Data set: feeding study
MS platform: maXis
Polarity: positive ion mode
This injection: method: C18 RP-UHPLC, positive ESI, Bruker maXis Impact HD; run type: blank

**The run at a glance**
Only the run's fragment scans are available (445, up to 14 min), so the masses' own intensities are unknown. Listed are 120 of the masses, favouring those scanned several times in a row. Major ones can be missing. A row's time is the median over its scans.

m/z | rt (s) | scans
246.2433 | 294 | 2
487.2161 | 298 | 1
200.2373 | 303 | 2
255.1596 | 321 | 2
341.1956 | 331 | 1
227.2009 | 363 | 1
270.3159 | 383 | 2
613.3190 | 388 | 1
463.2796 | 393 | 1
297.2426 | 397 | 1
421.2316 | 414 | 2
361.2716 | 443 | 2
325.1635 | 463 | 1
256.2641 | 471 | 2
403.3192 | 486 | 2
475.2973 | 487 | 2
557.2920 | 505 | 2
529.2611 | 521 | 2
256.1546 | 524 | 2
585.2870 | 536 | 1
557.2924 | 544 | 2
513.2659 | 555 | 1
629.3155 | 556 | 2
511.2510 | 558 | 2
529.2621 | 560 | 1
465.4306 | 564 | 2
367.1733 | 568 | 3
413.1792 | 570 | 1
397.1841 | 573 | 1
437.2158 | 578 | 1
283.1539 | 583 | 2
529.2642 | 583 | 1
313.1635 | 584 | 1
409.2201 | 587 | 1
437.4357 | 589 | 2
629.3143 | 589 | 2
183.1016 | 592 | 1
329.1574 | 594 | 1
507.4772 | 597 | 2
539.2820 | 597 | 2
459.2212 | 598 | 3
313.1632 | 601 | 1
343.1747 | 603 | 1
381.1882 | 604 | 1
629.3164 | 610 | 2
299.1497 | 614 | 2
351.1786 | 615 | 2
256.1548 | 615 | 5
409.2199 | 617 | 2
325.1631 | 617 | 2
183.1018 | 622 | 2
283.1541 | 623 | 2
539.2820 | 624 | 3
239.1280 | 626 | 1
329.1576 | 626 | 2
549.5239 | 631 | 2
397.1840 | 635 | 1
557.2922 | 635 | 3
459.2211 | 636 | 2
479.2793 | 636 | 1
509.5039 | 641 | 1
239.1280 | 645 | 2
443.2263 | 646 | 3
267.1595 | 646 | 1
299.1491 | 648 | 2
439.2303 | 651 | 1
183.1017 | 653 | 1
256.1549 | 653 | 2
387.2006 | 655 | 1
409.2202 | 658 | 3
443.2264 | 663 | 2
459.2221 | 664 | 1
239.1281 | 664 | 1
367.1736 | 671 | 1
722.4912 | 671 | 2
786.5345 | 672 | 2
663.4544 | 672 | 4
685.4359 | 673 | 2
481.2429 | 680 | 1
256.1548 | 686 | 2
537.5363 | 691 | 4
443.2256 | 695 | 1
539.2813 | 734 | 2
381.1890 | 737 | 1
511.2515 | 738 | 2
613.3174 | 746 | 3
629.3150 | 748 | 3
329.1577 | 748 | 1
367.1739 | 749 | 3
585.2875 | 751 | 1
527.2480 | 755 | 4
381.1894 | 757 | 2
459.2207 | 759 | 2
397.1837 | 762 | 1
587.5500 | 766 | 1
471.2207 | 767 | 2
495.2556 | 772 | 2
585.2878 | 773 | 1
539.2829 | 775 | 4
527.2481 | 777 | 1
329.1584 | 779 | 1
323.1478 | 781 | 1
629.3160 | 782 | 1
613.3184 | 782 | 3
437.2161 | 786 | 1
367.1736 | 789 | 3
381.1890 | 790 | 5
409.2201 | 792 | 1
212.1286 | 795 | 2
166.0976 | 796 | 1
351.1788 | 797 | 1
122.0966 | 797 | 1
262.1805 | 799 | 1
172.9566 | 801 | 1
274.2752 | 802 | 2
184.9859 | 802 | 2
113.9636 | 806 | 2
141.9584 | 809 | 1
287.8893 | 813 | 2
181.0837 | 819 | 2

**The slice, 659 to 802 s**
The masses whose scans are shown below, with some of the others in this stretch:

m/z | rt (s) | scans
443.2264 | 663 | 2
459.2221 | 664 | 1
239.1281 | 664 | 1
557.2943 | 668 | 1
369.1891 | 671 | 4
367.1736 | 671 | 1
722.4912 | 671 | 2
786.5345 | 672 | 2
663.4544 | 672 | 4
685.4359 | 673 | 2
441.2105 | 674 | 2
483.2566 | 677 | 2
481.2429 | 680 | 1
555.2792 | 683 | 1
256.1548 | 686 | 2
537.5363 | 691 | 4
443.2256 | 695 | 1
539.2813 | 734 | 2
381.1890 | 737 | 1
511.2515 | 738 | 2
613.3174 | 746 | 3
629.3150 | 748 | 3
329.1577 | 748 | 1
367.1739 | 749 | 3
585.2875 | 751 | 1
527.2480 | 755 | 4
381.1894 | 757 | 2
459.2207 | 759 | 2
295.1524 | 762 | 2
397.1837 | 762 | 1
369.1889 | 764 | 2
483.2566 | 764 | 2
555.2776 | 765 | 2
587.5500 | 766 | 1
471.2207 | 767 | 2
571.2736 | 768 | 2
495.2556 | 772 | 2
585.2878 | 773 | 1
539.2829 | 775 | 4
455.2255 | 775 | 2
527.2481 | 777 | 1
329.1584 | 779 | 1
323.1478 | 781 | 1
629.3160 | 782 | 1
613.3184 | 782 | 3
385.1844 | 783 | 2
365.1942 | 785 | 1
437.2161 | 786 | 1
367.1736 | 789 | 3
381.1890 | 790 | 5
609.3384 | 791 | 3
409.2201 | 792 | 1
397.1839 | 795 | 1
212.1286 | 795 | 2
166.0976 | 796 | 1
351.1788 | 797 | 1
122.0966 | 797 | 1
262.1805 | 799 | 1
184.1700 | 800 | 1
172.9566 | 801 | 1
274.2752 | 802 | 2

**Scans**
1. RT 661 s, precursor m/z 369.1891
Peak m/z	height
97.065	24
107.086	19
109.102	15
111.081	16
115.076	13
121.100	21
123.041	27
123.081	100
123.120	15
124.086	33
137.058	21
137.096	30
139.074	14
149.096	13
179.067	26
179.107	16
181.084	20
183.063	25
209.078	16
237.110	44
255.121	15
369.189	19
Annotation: Best ion formula, uncertain: C19H29O7+. This spectrum alone may not be enough to confirm it.
Annotated peaks: 369.189 precursor; 149.096 C10H13O+; 139.074 C8H11O2+; 115.076 C6H11O2+; 111.081 C7H11O+; 109.102 C8H13+; 107.086 C8H11+; 97.065 C6H9O+

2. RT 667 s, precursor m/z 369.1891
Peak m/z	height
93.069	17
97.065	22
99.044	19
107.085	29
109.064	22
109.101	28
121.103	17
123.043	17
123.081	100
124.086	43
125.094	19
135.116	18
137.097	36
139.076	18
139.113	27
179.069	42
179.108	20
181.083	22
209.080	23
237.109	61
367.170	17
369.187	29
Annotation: Best ion formula, uncertain: C17H30NaO7+. This scan alone may not settle the call.
Annotated peaks: 369.187 precursor; 139.113 C9H15O+; 139.076 C8H11O2+; 125.094 C6H14NaO+; 109.101 C8H13+; 109.064 C7H9O+; 99.044 C5H7O2+; 97.065 C6H9O+

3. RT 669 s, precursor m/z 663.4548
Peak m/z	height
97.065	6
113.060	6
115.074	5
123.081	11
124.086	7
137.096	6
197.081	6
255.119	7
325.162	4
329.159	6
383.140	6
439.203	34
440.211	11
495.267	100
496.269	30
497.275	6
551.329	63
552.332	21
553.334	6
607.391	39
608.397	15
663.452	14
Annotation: Tentative: Tris(2,4-di-tert-butylphenyl)phosphate (C42H63O4P, [M+H]+), O=P(Oc1ccc(C(C)(C)C)cc1C(C)(C)C)(Oc1ccc(C(C)(C)C)cc1C(C)(C)C)Oc1ccc(C(C)(C)C)cc1C(C)(C)C, or a close isomer.
Annotated peaks: 663.452 precursor; 607.391 C38H56O4P+ loss of C4H8; 551.329 C34H48O4P+; 495.267 C30H40O4P+; 439.203 C26H32O4P+; 383.140 C22H24O4P+

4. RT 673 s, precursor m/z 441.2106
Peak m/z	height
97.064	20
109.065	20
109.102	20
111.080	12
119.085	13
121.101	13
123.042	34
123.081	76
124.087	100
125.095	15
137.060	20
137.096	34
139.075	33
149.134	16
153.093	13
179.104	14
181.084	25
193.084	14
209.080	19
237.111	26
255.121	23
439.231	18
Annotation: By mass alone: 149.134 C11H17+, 109.102 C8H13+. Tentative formulas, best first: C20H34NaO9+ 0.12.

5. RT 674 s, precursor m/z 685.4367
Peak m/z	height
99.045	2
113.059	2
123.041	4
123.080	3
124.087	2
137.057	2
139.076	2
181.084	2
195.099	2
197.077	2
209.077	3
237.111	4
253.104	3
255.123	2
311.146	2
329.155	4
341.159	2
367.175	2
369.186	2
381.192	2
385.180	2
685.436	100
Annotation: Elutes with scan 3, and together they fit one molecule, C42H63O4P, as [M+H]+ there and [M+Na]+ here. So this ion is probably C42H63NaO4P+.

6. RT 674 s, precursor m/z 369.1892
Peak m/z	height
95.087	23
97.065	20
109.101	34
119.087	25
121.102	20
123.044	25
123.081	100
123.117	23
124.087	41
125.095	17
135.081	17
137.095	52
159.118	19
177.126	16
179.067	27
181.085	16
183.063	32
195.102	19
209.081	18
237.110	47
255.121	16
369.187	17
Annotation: Likely formula C17H30O7 ([M+Na]+, ion C17H30NaO7+). This scan alone may not settle the call.
Annotated peaks: 369.187 precursor; 159.118 C12H15+; 135.081 C9H11O+; 119.087 C9H11+; 109.101 C8H13+; 97.065 C6H9O+; 95.087 C7H11+

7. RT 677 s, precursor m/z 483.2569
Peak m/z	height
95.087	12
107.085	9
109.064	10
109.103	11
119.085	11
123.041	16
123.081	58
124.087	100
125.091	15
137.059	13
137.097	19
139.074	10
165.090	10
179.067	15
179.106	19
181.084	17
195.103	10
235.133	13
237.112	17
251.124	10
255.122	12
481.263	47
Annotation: By mass alone: 109.103 C8H13+, 95.087 C7H11+.

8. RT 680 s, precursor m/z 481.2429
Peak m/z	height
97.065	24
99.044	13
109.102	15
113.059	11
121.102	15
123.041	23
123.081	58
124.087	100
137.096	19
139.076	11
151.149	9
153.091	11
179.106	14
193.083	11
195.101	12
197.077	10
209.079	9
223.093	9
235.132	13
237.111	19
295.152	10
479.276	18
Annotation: By mass alone: 151.149 C11H19+, 109.102 C8H13+.

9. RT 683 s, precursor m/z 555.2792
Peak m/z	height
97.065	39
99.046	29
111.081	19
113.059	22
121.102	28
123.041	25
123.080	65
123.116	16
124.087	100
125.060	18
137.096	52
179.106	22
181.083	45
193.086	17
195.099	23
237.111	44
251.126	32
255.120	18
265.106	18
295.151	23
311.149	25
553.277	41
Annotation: By mass alone: 99.046 C5H7O2+.

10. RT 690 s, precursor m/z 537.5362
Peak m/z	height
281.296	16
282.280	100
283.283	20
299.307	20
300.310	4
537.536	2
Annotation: [M+H]+ of C34H68N2O2; a weak lead is N-[2-(hexadecanoylamino)ethyl]hexadecanamide, CCCCCCCCCCCCCCCC(=O)NCCNC(=O)CCCCCCCCCCCCCCC or something close to it. Class: Fatty Acyls.
Annotated peaks: 537.536 precursor; 299.307 C18H39N2O+; 282.280 C18H36NO+; 281.296 C18H37N2+

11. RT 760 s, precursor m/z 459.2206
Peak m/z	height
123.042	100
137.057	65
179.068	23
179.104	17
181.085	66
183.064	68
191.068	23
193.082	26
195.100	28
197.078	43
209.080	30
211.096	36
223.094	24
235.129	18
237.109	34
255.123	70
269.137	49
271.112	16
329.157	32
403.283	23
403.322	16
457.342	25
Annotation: Best ion formula, uncertain: C20H36NaO10+. This ion alone may not settle the call.

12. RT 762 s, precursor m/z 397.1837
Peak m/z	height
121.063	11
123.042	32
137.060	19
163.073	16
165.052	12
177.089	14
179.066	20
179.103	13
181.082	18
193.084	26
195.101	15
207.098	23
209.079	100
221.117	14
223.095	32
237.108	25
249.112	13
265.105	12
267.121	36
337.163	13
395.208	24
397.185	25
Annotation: Likely formula C18H30O8 ([M+Na]+, ion C18H30NaO8+). This scan alone may not settle the call.
Annotated peaks: 397.185 precursor; 337.163 C16H26NaO6+ loss of C2H4O2; 265.105 C12H18NaO5+; 249.112 C12H18NaO4+; 207.098 C10H16NaO3+; 165.052 C7H10NaO3+; 163.073 C8H12NaO2+

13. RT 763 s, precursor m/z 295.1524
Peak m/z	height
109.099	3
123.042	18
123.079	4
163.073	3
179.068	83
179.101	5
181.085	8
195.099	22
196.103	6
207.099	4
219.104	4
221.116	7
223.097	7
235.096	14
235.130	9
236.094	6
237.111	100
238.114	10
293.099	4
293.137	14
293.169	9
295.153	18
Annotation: Best ion formula, uncertain: C14H24NaO5+.
Annotated peaks: 235.096 C11H16NaO4+ loss of C3H8O; 207.099 C10H16NaO3+ loss of C4H8O2
Candidates for C14H24O5 [M+Na]+, with the chance of each: 1,2-bis[(4S)-2,2-dimethyl-1,3-dioxolan-4-yl]but-3-en-2-ol, C=CC(O)(CC1COC(C)(C)O1)C1COC(C)(C)O1 16%; not listed 84%

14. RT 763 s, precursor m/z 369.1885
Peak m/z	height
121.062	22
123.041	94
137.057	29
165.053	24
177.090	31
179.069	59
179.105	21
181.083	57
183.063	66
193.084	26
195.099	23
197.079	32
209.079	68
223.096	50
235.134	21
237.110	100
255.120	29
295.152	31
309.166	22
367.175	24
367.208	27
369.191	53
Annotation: Likely formula C17H30O7 ([M+Na]+, ion C17H30NaO7+). This scan alone may not settle the call.
Annotated peaks: 369.191 precursor; 309.166 C15H26NaO5+ loss of C2H4O2; 223.096 C10H16NaO4+; 165.053 C7H10NaO3+

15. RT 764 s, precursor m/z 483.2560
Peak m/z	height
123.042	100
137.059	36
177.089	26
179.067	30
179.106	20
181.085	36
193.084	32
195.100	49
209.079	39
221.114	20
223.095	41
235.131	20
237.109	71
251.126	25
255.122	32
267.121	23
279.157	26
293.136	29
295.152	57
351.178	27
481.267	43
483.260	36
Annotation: Tentative formulas, best first: C23H40NaO9+ 0.12.

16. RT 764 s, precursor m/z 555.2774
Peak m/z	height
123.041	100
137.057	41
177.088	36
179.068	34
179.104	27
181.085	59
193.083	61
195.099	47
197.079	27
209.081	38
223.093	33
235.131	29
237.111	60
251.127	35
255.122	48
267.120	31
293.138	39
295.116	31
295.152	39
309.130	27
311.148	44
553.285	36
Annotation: Tentative formulas, best first: C26H44NaO11+ 0.10.

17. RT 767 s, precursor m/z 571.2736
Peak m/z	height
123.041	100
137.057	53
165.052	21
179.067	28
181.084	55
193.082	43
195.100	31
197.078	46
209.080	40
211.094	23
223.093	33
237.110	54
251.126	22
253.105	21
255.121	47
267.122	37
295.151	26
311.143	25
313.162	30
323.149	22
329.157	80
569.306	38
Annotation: Tentative formulas, best first: C26H44NaO12+ 0.09.

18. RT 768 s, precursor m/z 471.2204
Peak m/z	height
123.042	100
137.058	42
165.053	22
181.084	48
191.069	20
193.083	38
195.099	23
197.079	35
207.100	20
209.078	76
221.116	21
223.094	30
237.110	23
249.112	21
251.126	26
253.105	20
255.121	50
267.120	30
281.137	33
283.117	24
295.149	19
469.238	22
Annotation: Tentative formulas, best first: C21H36NaO10+ 0.10.

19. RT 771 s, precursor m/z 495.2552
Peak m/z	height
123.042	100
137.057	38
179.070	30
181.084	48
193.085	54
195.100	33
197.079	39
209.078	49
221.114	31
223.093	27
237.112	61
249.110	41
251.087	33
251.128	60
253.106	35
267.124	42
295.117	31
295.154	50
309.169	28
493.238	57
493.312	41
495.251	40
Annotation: Tentative formulas, best first: C24H40NaO9+ 0.11.

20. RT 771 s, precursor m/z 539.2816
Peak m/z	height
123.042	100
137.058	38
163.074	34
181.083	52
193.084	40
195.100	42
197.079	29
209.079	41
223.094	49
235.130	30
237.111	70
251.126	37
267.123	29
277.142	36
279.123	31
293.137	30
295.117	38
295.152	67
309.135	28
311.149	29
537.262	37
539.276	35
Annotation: Tentative formulas, best first: C26H44NaO10+ 0.11.

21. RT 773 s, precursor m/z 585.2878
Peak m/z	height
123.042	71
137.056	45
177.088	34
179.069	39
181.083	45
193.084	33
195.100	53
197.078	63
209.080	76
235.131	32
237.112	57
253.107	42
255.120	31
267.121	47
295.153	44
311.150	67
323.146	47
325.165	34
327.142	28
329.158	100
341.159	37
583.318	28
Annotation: Tentative formulas, best first: C27H46NaO12+ 0.12.

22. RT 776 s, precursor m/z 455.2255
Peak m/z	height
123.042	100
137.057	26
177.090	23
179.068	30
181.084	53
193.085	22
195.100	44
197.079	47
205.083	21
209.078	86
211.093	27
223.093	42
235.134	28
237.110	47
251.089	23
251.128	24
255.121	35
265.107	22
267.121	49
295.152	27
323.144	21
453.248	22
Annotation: Likely formula C21H36O9 ([M+Na]+, ion C21H36NaO9+).
Annotated peaks: 323.144 C15H24NaO6+; 265.107 C12H18NaO5+; 251.089 C11H16NaO5+; 223.093 C10H16NaO4+; 211.093 C9H16NaO4+; 205.083 C10H14NaO3+

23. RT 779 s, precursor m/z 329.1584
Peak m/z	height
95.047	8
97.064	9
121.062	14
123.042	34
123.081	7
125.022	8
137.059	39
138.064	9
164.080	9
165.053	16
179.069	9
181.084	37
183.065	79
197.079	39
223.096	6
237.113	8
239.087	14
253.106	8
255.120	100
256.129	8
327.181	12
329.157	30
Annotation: Likely formula C14H26O7 ([M+Na]+, ion C14H26NaO7+).
Annotated peaks: 329.157 precursor; 239.087 C10H16NaO5+ loss of C4H10O2; 95.047 C4H8NaO+

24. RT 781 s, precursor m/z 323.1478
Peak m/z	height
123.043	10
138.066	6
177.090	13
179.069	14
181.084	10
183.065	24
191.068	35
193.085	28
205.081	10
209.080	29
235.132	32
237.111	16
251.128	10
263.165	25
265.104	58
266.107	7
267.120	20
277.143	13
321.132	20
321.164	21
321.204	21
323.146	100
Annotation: Best ion formula, uncertain: C15H24NaO6+. This spectrum alone may not be enough to confirm it.
Annotated peaks: 323.146 precursor; 277.143 C14H22NaO4+ loss of CH2O2; 205.081 C10H14NaO3+; 191.068 C9H12NaO3+

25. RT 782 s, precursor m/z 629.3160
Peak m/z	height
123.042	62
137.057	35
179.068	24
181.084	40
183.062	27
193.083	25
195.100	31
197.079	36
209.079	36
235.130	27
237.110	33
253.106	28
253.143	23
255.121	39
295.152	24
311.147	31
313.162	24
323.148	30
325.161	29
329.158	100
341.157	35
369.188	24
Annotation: Tentative formulas, best first: C29H50NaO13+ 0.09.

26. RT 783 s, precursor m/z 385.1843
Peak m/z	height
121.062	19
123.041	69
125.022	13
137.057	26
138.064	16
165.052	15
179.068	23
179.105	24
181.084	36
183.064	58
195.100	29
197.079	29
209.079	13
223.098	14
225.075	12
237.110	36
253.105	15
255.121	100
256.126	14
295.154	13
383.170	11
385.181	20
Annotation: Best ion formula, uncertain: C17H30NaO8+.
Annotated peaks: 385.181 precursor; 253.105 C11H18NaO5+; 225.075 C9H14NaO5+; 165.052 C7H10NaO3+

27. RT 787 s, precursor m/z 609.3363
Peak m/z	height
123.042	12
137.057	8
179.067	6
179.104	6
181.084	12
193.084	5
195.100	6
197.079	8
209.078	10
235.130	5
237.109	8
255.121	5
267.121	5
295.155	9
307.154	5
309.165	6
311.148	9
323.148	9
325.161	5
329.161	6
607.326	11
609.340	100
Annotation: Tentative formulas, best first: C34H50NaO8+ 0.10.

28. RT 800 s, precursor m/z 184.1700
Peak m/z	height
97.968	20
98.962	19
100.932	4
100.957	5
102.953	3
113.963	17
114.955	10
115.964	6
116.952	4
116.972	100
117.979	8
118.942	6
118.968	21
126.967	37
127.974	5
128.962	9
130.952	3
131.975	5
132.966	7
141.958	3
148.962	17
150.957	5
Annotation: Best ion formula, uncertain: C11H22NO+. Much of the strong signal is not assigned to this ion.

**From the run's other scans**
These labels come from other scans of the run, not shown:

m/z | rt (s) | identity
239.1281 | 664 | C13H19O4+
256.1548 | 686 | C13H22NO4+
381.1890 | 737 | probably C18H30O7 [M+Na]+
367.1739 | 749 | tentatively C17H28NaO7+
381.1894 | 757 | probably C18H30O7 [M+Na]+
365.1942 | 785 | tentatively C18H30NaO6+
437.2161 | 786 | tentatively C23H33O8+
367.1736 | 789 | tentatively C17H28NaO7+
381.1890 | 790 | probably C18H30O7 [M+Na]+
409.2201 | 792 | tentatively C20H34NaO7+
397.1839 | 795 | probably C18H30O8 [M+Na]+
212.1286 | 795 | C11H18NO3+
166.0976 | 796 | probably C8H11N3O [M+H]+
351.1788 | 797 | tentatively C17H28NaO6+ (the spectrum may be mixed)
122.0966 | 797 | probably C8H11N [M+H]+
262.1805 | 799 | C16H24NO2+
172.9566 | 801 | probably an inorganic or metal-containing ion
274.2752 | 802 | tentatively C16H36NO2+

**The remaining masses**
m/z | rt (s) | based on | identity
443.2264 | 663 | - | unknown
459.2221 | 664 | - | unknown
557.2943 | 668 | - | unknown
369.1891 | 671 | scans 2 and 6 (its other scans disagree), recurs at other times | probably C17H30O7 [M+Na]+ (perhaps background, or a peak's tail)
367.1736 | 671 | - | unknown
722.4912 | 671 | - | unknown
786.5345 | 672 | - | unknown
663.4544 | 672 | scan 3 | tentatively Tris(2,4-di-tert-butylphenyl)phosphate or an isomer, C42H63O4P [M+H]+, usually a lab contaminant
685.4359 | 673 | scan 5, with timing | probably [M+Na]+ of the molecule that gives 663.4544 (tentatively Tris(2,4-di-tert-butylphenyl)phosphate or an isomer), usually a lab contaminant
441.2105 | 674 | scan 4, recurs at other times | unknown (perhaps background, or a peak's tail)
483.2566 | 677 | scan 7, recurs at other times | unknown (perhaps background, or a peak's tail)
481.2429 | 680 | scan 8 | unknown
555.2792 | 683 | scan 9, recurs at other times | unknown (perhaps background, or a peak's tail)
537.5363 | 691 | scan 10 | tentatively N-[2-(hexadecanoylamino)ethyl]hexadecanamide or an isomer, C34H68N2O2 [M+H]+, usually a lab contaminant
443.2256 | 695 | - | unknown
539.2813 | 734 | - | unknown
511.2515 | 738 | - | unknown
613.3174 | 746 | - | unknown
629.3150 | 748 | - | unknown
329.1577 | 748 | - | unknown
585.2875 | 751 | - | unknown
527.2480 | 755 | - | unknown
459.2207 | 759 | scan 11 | tentatively C20H36NaO10+
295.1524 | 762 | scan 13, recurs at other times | tentatively C14H24NaO5+ (perhaps background, or a peak's tail)
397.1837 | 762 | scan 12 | probably C18H30O8 [M+Na]+
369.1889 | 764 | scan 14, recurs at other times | probably C17H30O7 [M+Na]+ (perhaps background, or a peak's tail)
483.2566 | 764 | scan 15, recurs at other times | unknown (perhaps background, or a peak's tail)
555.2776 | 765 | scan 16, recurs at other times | unknown (perhaps background, or a peak's tail)
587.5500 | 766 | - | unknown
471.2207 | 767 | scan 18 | unknown
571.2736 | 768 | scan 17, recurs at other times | unknown (perhaps background, or a peak's tail)
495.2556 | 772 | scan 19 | unknown
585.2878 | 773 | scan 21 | unknown
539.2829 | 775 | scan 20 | unknown
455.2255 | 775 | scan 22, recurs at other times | probably C21H36O9 [M+Na]+ (perhaps background, or a peak's tail)
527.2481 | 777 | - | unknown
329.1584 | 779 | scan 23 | probably C14H26O7 [M+Na]+
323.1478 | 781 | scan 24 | tentatively C15H24NaO6+
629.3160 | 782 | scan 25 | unknown
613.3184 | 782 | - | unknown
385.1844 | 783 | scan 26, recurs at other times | tentatively C17H30NaO8+ (perhaps background, or a peak's tail)
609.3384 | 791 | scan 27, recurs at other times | unknown (perhaps background, or a peak's tail)
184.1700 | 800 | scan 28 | tentatively C11H22NO+ (the spectrum may be mixed)

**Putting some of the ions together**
- At 672 s, 2 masses probably come from one molecule, tentatively Tris(2,4-di-tert-butylphenyl)phosphate or an isomer (C42H63O4P), usually a lab contaminant: 663.4544 [M+H]+ and 685.4359 [M+Na]+.